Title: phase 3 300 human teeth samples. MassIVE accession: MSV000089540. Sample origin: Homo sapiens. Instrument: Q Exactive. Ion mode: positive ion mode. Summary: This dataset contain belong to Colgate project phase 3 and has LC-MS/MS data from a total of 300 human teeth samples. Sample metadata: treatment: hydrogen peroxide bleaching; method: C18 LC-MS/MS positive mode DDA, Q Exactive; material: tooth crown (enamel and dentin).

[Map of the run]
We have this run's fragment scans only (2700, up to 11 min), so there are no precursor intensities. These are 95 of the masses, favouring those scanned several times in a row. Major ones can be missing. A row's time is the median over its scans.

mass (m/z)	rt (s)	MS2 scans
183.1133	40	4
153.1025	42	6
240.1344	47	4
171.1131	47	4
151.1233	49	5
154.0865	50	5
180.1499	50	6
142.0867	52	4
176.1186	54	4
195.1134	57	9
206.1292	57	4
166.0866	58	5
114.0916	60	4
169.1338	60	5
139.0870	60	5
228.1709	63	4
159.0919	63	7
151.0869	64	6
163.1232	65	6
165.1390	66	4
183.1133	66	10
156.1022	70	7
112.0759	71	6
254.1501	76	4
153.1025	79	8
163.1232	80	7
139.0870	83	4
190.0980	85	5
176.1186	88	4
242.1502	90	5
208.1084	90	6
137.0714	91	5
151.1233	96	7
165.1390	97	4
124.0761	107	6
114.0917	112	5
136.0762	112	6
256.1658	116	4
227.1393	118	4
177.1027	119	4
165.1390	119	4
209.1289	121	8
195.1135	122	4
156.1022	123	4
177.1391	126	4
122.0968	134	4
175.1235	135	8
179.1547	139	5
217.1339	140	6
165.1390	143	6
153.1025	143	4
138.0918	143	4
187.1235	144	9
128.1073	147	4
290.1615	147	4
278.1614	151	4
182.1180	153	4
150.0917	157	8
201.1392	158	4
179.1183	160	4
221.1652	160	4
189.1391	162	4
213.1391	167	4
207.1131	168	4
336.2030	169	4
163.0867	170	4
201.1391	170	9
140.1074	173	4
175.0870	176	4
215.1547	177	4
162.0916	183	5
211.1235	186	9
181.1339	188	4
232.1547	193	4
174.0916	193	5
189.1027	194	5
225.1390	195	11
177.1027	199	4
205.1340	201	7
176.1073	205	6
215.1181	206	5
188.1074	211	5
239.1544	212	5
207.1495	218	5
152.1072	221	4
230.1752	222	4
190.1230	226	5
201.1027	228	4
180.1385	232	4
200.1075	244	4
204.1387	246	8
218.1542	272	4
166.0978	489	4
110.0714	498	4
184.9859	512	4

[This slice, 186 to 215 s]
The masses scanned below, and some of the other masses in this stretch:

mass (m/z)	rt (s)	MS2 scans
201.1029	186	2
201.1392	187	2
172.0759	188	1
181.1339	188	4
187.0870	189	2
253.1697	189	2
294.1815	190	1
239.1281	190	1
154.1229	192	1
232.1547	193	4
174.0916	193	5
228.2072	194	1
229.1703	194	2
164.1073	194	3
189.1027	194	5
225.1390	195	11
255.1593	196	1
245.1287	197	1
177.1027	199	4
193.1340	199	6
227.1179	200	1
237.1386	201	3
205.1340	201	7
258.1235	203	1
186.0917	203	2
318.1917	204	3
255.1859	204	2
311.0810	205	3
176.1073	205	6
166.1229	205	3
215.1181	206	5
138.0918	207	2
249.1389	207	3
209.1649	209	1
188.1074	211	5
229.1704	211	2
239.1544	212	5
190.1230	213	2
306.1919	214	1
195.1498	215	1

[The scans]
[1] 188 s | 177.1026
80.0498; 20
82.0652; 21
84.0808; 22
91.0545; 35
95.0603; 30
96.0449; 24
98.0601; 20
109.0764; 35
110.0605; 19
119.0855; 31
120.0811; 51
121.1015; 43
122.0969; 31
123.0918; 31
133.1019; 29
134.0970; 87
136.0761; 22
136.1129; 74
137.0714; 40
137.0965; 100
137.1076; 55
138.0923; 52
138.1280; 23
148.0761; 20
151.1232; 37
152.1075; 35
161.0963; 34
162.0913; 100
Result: Tentative composition C10H13N2O+.
Annotated peaks:
  80.0498 = C5H6N+ loss of C5H7NO
  82.0652 = C5H8N+ loss of C5H5NO
  84.0808 = C5H10N+ loss of C5H3NO
  91.0545 = C7H7+ loss of C3H6N2O
  95.0603 = C5H7N2+ loss of C5H6O
  96.0449 = C5H6NO+ loss of C5H7N
  98.0601 = C5H8NO+ loss of C5H5N
  109.0764 = C6H9N2+ loss of C4H4O
  110.0605 = C6H8NO+ loss of C4H5N
  119.0855 = C9H11+ loss of CH2N2O
  120.0811 = C8H10N+ loss of C2H3NO
  121.1015 = C9H13+ loss of CN2O
  122.0969 = C8H12N+ loss of C2HNO
  123.0918 = C7H11N2+ loss of C3H2O
  134.0970 = C9H12N+ loss of HNCO
  136.0761 = C8H10NO+ loss of C2H3N
  137.0714 = C7H9N2O+ loss of C3H4
  137.0965 = C9H13O+ loss of CN2
  138.0923 = C8H12NO+ loss of C2HN
  148.0761 = C9H10NO+ loss of CH3N

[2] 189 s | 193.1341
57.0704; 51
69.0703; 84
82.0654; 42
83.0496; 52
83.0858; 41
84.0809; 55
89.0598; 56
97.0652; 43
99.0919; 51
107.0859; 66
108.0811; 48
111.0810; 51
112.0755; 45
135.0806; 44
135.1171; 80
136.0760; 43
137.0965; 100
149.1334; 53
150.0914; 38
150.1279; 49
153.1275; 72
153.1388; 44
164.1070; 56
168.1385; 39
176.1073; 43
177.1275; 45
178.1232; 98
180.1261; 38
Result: Tentative composition C11H17N2O+. A better scan would help confirm this.
Structure candidates for C11H16N2O [M+H]+, most likely first:
  0.14 Pozanicline, Cc1ncccc1OCC1CCCN1
  0.86 something else
Annotated peaks:
  57.0704 = C4H9+
  69.0703 = C5H9+
  82.0654 = C5H8N+
  83.0496 = C5H7O+
  83.0858 = C6H11+
  84.0809 = C5H10N+
  97.0652 = C6H9O+ loss of C5H8N2
  99.0919 = C5H11N2+ loss of C6H6O
  107.0859 = C8H11+ loss of C3H6N2O
  108.0811 = C7H10N+ loss of C4H7NO
  111.0810 = C7H11O+ loss of C4H6N2
  112.0755 = C6H10NO+ loss of C5H7N
  135.0806 = C9H11O+ loss of C2H6N2
  135.1171 = C10H15+ loss of CH2N2O
  136.0760 = C8H10NO+ loss of C3H7N
  137.0965 = C9H13O+ loss of C2H4N2
  150.0914 = C9H12NO+ loss of C2H5N
  150.1279 = C10H16N+ loss of HNCO
  153.1275 = C10H17O+ loss of CN2
  164.1070 = C10H14NO+ loss of CH3N
  176.1073 = C11H14NO+ loss of NH3
  180.1261 = C10H16N2O+•

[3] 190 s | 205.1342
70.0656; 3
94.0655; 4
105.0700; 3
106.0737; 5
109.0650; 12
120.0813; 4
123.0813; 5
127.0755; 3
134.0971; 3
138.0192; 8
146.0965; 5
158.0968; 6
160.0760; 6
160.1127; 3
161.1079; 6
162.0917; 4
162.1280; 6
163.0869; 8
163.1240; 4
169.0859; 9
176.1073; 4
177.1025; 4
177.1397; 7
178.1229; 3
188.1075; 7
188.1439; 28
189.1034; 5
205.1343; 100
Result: Tentative composition C12H17N2O+. A better scan would help confirm this.
Annotated peaks:
  70.0656 = C4H8N+
  94.0655 = C6H8N+
  105.0700 = C8H9+
  109.0650 = C7H9O+ loss of C5H8N2
  120.0813 = C8H10N+ loss of C4H7NO
  123.0813 = C8H11O+ loss of C4H6N2
  134.0971 = C9H12N+ loss of C3H5NO
  146.0965 = C10H12N+ loss of C2H5NO
  158.0968 = C11H12N+ loss of CH5NO
  160.0760 = C10H10NO+ loss of C2H7N
  160.1127 = C11H14N+ loss of CH3NO
  161.1079 = C10H13N2+ loss of C2H4O
  162.0917 = C10H12NO+ loss of C2H5N
  162.1280 = C11H16N+ loss of HNCO
  163.0869 = C9H11N2O+ loss of C3H6
  163.1240 = C10H15N2+ loss of C2H2O
  176.1073 = C11H14NO+ loss of CH3N
  177.1025 = C10H13N2O+ loss of C2H4
  177.1397 = C11H17N2+ loss of CO
  178.1229 = C11H16NO+ loss of HCN
  188.1075 = C12H14NO+ loss of NH3
  189.1034 = C11H13N2O+ loss of CH4
  205.1343 = C12H17N2O+ precursor

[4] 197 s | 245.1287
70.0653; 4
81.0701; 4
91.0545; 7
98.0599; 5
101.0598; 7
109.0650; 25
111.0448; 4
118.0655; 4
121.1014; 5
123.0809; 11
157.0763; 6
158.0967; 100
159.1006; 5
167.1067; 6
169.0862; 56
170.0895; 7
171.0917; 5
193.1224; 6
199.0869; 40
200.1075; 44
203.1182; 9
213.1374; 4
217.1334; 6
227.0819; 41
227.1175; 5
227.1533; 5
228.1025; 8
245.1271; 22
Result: Composition C14H17N2O2+; not identified further. Another ion of the same compound would help confirm this.
Annotated peaks:
  70.0653 = C4H8N+
  81.0701 = C6H9+
  91.0545 = C7H7+
  98.0599 = C5H8NO+
  101.0598 = C5H9O2+
  109.0650 = C7H9O+
  111.0448 = C6H7O2+
  118.0655 = C8H8N+
  121.1014 = C9H13+
  123.0809 = C8H11O+
  157.0763 = C10H9N2+ loss of C4H8O2
  158.0967 = C11H12N+ loss of C3H5NO2
  167.1067 = C10H15O2+ loss of C4H2N2
  199.0869 = C12H11N2O+ loss of C2H6O
  200.1075 = C13H14NO+ loss of CH3NO
  203.1182 = C12H15N2O+ loss of C2H2O
  217.1334 = C13H17N2O+ loss of CO
  227.1175 = C14H15N2O+ loss of H2O
  228.1025 = C14H14NO2+ loss of NH3
  245.1271 = C14H17N2O2+ precursor

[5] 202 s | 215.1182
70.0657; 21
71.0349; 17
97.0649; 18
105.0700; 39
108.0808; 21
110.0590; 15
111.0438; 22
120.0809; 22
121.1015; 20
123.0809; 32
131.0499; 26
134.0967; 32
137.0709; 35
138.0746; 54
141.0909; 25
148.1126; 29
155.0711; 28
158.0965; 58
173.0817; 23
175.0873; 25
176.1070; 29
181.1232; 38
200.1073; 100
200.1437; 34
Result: Ion C13H15N2O+, likely [M+H]+ of C13H14N2O; structure open. A better scan would help confirm this.
Structure candidates for C13H14N2O [M+H]+, most likely first:
  0.35 Butrepyrazinone, Cc1nc(Cc2ccccc2)c(=O)[nH]c1C
  0.03 5-benzyl-4,6-dimethyl-1H-pyrimidin-2-one, Cc1nc(=O)[nH]c(C)c1Cc1ccccc1
  0.62 something else
Annotated peaks:
  70.0657 = C4H8N+
  97.0649 = C6H9O+
  105.0700 = C8H9+
  108.0808 = C7H10N+
  120.0809 = C8H10N+ loss of C5H5NO
  121.1015 = C9H13+ loss of C4H2N2O
  123.0809 = C8H11O+ loss of C5H4N2
  131.0499 = C9H7O+ loss of C4H8N2
  134.0967 = C9H12N+ loss of C4H3NO
  137.0709 = C7H9N2O+ loss of C6H6
  148.1126 = C10H14N+ loss of C3HNO
  158.0965 = C11H12N+ loss of C2H3NO
  175.0873 = C10H11N2O+ loss of C3H4
  176.1070 = C11H14NO+ loss of C2HN

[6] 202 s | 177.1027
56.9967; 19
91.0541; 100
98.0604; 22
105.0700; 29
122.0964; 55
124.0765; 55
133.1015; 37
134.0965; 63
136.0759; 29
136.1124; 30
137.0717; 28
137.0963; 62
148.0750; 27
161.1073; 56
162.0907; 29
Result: Tentative composition C10H13N2O+.
Structure candidates for C10H12N2O [M+H]+, most likely first:
  0.11 4-Methylaminorex, CC1N=C(N)OC1c1ccccc1
  0.89 something else
Annotated peaks:
  91.0541 = C7H7+ loss of C3H6N2O
  98.0604 = C5H8NO+ loss of C5H5N
  105.0700 = C8H9+ loss of C2H4N2O
  122.0964 = C8H12N+ loss of C2HNO
  124.0765 = C7H10NO+ loss of C3H3N
  134.0965 = C9H12N+ loss of HNCO
  136.0759 = C8H10NO+ loss of C2H3N
  137.0717 = C7H9N2O+ loss of C3H4
  137.0963 = C9H13O+ loss of CN2

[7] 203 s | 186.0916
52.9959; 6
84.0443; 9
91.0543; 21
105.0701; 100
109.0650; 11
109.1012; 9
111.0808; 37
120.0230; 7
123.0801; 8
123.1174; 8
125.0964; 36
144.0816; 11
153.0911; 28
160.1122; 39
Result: Tentative composition C12H12NO+.
Annotated peaks:
  84.0443 = C4H6NO+
  91.0543 = C7H7+ loss of C5H5NO
  105.0701 = C8H9+ loss of C4H3NO
  109.0650 = C7H9O+ loss of C5H3N
  144.0816 = C10H10N+ loss of C2H2O

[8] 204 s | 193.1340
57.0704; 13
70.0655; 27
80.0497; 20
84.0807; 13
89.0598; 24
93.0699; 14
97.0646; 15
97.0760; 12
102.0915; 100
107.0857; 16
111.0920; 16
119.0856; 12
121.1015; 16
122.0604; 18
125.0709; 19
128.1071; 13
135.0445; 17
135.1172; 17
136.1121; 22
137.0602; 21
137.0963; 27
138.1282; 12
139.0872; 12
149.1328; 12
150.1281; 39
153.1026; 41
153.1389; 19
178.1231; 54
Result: Tentative composition C11H17N2O+.
Annotated peaks:
  57.0704 = C4H9+
  70.0655 = C4H8N+
  80.0497 = C5H6N+
  84.0807 = C5H10N+
  93.0699 = C7H9+
  97.0646 = C6H9O+ loss of C5H8N2
  97.0760 = C5H9N2+ loss of C6H8O
  102.0915 = C5H12NO+ loss of C6H5N
  107.0857 = C8H11+ loss of C3H6N2O
  111.0920 = C6H11N2+ loss of C5H6O
  119.0856 = C9H11+ loss of C2H6N2O
  121.1015 = C9H13+ loss of C2H4N2O
  122.0604 = C7H8NO+ loss of C4H9N
  125.0709 = C6H9N2O+ loss of C5H8
  128.1071 = C7H14NO+ loss of C4H3N
  135.1172 = C10H15+ loss of CH2N2O
  136.1121 = C9H14N+ loss of C2H3NO
  137.0963 = C9H13O+ loss of C2H4N2
  138.1282 = C9H16N+ loss of C2HNO
  139.0872 = C7H11N2O+ loss of C4H6
  150.1281 = C10H16N+ loss of HNCO
  153.1026 = C8H13N2O+ loss of C3H4

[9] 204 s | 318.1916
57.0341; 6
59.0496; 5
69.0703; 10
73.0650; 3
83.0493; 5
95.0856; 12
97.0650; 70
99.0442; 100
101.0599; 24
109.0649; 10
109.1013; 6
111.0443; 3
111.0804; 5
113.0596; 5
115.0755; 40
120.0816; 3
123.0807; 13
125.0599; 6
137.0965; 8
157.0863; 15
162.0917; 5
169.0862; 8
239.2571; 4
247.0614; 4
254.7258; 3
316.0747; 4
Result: Ion C15H28NO6+, likely [M+NH4]+ of C15H24O6; structure open.
Structure candidates for C15H24O6 [M+NH4]+, most likely first:
  0.11 CC=COC1C(C2COC(C)(C)O2)OC2OC(C)(C)OC21
  0.89 something else
Annotated peaks:
  57.0341 = C3H5O+
  59.0496 = C3H7O+
  69.0703 = C5H9+
  83.0493 = C5H7O+
  95.0856 = C7H11+
  97.0650 = C6H9O+
  99.0442 = C5H7O2+
  101.0599 = C5H9O2+
  109.0649 = C7H9O+
  109.1013 = C8H13+
  111.0804 = C7H11O+
  113.0596 = C6H9O2+
  115.0755 = C6H11O2+
  123.0807 = C8H11O+
  125.0599 = C7H9O2+
  137.0965 = C9H13O+
  157.0863 = C8H13O3+
  162.0917 = C10H12NO+
  169.0862 = C9H13O3+

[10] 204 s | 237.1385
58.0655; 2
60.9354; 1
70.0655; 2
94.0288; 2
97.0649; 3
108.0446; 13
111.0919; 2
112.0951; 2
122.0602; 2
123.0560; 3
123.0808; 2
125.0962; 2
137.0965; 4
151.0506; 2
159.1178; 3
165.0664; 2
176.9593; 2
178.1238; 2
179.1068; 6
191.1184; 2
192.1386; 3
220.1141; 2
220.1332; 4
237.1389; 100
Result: Low-mass fragments fit 70.0655 C4H8N+, 58.0655 C3H8N+.

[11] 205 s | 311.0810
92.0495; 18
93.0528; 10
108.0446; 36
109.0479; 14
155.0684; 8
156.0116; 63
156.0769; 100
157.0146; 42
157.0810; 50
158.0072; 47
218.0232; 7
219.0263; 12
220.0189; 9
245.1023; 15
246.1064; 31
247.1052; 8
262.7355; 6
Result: Likely Sulfadimethoxine, COc1cc(NS(=O)(=O)c2ccc(N)cc2)nc(OC)n1 (C12H14N4O4S, [M+H]+). Class: Benzene and substituted derivatives.
Structure candidates for C12H14N4O4S [M+H]+, most likely first:
  0.76 Sulfadimethoxine, COc1cc(NS(=O)(=O)c2ccc(N)cc2)nc(OC)n1
  0.09 sulphamoprine, COc1cc(OC)nc(NS(=O)(=O)c2ccc(N)cc2)n1
  0.05 Sulfadoxine, COc1ncnc(NS(=O)(=O)c2ccc(N)cc2)c1OC
  0.10 something else
Annotated peaks:
  92.0495 = C6H6N+ (piece *c1ccc(N)cc1)
  108.0446 = C6H6NO+
  156.0116 = C6H6NO2S+ (piece *S(=O)(=O)c1ccc(N)cc1)
  156.0769 = C6H10N3O2+ (piece *Nc1cc(OC)nc(OC)n1)
  218.0232 = C6H8N3O4S+ (piece *S(=O)(=O)Nc1cc(OC)nc(OC)n1)
  220.0189 = C9H6N3O2S+ loss of C3H9NO2

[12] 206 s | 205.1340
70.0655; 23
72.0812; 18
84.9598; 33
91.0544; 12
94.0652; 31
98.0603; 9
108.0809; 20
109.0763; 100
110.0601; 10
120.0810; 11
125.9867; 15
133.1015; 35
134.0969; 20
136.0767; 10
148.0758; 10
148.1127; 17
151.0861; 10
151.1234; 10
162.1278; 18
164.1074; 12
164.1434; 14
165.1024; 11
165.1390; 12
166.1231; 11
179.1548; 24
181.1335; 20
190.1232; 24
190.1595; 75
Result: Tentative composition C12H17N2O+. A better scan would help confirm this.
Annotated peaks:
  70.0655 = C4H8N+
  72.0812 = C4H10N+
  91.0544 = C7H7+
  94.0652 = C6H8N+
  98.0603 = C5H8NO+
  108.0809 = C7H10N+ loss of C5H7NO
  109.0763 = C6H9N2+ loss of C6H8O
  110.0601 = C6H8NO+ loss of C6H9N
  120.0810 = C8H10N+ loss of C4H7NO
  133.1015 = C10H13+ loss of C2H4N2O
  134.0969 = C9H12N+ loss of C3H5NO
  136.0767 = C8H10NO+ loss of C4H7N
  148.0758 = C9H10NO+ loss of C3H7N
  148.1127 = C10H14N+ loss of C2H3NO
  151.0861 = C8H11N2O+ loss of C4H6
  151.1234 = C9H15N2+ loss of C3H2O
  162.1278 = C11H16N+ loss of HNCO
  164.1074 = C10H14NO+ loss of C2H3N
  165.1024 = C9H13N2O+ loss of C3H4
  166.1231 = C10H16NO+ loss of C2HN

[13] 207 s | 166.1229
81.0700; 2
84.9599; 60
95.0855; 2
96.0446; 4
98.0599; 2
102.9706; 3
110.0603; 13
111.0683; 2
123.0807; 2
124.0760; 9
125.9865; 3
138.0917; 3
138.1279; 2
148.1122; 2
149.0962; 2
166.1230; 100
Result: Tentative composition C10H16NO+.

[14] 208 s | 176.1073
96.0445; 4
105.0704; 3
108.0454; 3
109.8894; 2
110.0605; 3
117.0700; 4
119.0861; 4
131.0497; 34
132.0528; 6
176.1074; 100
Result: Ion C11H14NO+, likely [M+H]+ of C11H13NO; structure open.
Structure candidates for C11H13NO [M+H]+, most likely first:
  0.31 N,N-dimethyl-3-phenylprop-2-enamide, CN(C)C(=O)C=Cc1ccccc1
  0.69 something else
Annotated peaks:
  96.0445 = C5H6NO+ loss of C6H8
  105.0704 = C8H9+ loss of C3H5NO
  108.0454 = C6H6NO+ loss of C5H8
  110.0605 = C6H8NO+ loss of C5H6
  117.0700 = C9H9+ loss of C2H5NO
  119.0861 = C9H11+ loss of C2H3NO
  131.0497 = C9H7O+ loss of C2H7N
  176.1074 = C11H14NO+ precursor

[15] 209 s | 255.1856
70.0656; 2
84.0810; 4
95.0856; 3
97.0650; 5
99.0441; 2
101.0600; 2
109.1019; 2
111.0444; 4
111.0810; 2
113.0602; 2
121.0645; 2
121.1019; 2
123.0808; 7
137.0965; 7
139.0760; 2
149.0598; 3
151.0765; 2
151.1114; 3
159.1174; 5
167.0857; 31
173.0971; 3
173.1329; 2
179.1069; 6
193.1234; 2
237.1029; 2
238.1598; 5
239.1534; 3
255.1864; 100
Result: Tentatively N'-[(4-phenylphenyl)methyl]butane-1,4-diamine, NCCCCNCc1ccc(-c2ccccc2)cc1 (C17H22N2, [M+H]+).
Structure candidates for C17H22N2 [M+H]+, most likely first:
  0.55 N'-[(4-phenylphenyl)methyl]butane-1,4-diamine, NCCCCNCc1ccc(-c2ccccc2)cc1
  0.04 N'-(3,3-diphenylpropyl)ethane-1,2-diamine, NCCNCCC(c1ccccc1)c1ccccc1
  0.41 something else
Annotated peaks:
  70.0656 = C4H8N+
  84.0810 = C5H10N+
  95.0856 = C7H11+
  109.1019 = C8H13+
  121.1019 = C9H13+
  159.1174 = C12H15+ loss of C5H8N2
  167.0857 = C13H11+ loss of C4H12N2
  173.1329 = C13H17+ loss of C4H6N2
  238.1598 = C17H20N+ loss of NH3
  255.1864 = C17H23N2+ precursor

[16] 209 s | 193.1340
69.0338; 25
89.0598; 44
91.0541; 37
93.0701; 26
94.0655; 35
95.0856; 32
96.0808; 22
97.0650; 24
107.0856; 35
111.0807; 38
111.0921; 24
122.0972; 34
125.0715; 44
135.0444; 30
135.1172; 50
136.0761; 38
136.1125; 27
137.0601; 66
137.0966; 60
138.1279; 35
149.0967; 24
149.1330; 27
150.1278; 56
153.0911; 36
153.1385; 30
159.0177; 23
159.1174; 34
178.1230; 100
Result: Tentative composition C11H17N2O+.
Annotated peaks:
  69.0338 = C4H5O+
  91.0541 = C7H7+
  93.0701 = C7H9+
  94.0655 = C6H8N+ loss of C5H9NO
  95.0856 = C7H11+ loss of C4H6N2O
  96.0808 = C6H10N+ loss of C5H7NO
  97.0650 = C6H9O+ loss of C5H8N2
  107.0856 = C8H11+ loss of C3H6N2O
  111.0807 = C7H11O+ loss of C4H6N2
  111.0921 = C6H11N2+ loss of C5H6O
  122.0972 = C8H12N+ loss of C3H5NO
  125.0715 = C6H9N2O+ loss of C5H8
  135.1172 = C10H15+ loss of CH2N2O
  136.0761 = C8H10NO+ loss of C3H7N
  136.1125 = C9H14N+ loss of C2H3NO
  137.0966 = C9H13O+ loss of C2H4N2
  138.1279 = C9H16N+ loss of C2HNO
  149.0967 = C10H13O+ loss of CH4N2
  150.1278 = C10H16N+ loss of HNCO

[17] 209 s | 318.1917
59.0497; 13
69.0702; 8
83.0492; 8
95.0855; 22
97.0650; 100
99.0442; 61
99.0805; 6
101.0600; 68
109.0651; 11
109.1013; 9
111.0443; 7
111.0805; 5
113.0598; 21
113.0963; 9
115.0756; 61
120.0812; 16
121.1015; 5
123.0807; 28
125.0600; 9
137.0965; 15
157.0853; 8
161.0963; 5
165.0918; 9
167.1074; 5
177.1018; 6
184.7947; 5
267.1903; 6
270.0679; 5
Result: Ion C15H28NO6+, likely [M+NH4]+ of C15H24O6; structure open.
Structure candidates for C15H24O6 [M+NH4]+, most likely first:
  0.11 CC=COC1C(C2COC(C)(C)O2)OC2OC(C)(C)OC21
  0.89 something else
Annotated peaks:
  59.0497 = C3H7O+
  69.0702 = C5H9+
  83.0492 = C5H7O+
  95.0855 = C7H11+
  97.0650 = C6H9O+
  99.0442 = C5H7O2+
  99.0805 = C6H11O+
  101.0600 = C5H9O2+
  109.0651 = C7H9O+
  109.1013 = C8H13+
  111.0443 = C6H7O2+
  111.0805 = C7H11O+
  113.0598 = C6H9O2+
  113.0963 = C7H13O+
  115.0756 = C6H11O2+
  121.1015 = C9H13+
  123.0807 = C8H11O+
  125.0600 = C7H9O2+
  137.0965 = C9H13O+
  161.0963 = C11H13O+
  165.0918 = C10H13O2+
  167.1074 = C10H15O2+

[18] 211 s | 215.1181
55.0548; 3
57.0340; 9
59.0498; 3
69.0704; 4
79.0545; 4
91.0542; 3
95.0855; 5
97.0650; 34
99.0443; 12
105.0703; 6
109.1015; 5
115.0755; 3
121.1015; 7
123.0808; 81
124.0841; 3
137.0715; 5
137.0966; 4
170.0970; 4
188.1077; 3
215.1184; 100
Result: Ion C13H15N2O+, likely [M+H]+ of C13H14N2O; structure open.
Annotated peaks:
  57.0340 = C3H5O+
  69.0704 = C5H9+
  79.0545 = C6H7+
  95.0855 = C7H11+
  97.0650 = C6H9O+
  105.0703 = C8H9+
  121.1015 = C9H13+ loss of C4H2N2O
  123.0808 = C8H11O+ loss of C5H4N2
  137.0715 = C7H9N2O+ loss of C6H6
  137.0966 = C9H13O+ loss of C4H2N2
  170.0970 = C12H12N+ loss of CH3NO
  188.1077 = C12H14NO+ loss of HCN
  215.1184 = C13H15N2O+ precursor

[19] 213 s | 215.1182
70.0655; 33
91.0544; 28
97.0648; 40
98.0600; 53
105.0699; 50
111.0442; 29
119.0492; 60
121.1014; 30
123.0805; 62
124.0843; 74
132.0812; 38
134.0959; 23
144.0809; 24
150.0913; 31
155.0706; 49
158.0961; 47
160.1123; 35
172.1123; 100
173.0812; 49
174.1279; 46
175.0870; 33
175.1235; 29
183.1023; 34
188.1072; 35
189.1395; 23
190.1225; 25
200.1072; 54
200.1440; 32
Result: Tentative composition C13H15N2O+.
Annotated peaks:
  70.0655 = C4H8N+
  91.0544 = C7H7+
  97.0648 = C6H9O+
  98.0600 = C5H8NO+
  105.0699 = C8H9+
  119.0492 = C8H7O+ loss of C5H8N2
  121.1014 = C9H13+ loss of C4H2N2O
  123.0805 = C8H11O+ loss of C5H4N2
  132.0812 = C9H10N+ loss of C4H5NO
  134.0959 = C9H12N+ loss of C4H3NO
  144.0809 = C10H10N+ loss of C3H5NO
  150.0913 = C9H12NO+ loss of C4H3N
  158.0961 = C11H12N+ loss of C2H3NO
  160.1123 = C11H14N+ loss of C2HNO
  172.1123 = C12H14N+ loss of HNCO
  175.0870 = C10H11N2O+ loss of C3H4
  188.1072 = C12H14NO+ loss of HCN

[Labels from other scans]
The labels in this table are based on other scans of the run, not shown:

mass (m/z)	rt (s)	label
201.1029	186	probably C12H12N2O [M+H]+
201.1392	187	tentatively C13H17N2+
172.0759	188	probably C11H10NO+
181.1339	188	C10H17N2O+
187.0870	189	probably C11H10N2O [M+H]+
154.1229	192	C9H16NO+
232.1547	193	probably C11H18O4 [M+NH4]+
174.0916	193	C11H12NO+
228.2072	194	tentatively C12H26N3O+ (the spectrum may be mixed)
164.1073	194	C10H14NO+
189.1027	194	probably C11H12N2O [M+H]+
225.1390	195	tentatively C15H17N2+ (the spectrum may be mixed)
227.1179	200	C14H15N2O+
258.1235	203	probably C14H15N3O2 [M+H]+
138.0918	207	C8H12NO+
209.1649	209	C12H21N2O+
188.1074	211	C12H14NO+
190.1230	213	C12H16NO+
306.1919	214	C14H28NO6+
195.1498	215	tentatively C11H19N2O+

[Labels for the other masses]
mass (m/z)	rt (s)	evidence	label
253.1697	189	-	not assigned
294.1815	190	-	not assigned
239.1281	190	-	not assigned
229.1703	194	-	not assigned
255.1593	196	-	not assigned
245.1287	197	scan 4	probably C14H17N2O2+
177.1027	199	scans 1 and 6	tentatively C10H13N2O+
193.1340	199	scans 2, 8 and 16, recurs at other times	tentatively C11H17N2O+ (perhaps background, or a peak's tail)
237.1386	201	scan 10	not assigned
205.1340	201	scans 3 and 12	tentatively C12H17N2O+
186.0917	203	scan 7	tentatively C12H12NO+
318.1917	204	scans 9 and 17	probably C15H24O6 [M+NH4]+
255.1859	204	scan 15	tentatively N'-[(4-phenylphenyl)methyl]butane-1,4-diamine, C17H22N2 [M+H]+
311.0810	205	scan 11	likely Sulfadimethoxine, C12H14N4O4S [M+H]+, often an added standard
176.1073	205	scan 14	probably C11H13NO [M+H]+
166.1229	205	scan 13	tentatively C10H16NO+
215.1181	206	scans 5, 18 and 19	probably C13H14N2O [M+H]+
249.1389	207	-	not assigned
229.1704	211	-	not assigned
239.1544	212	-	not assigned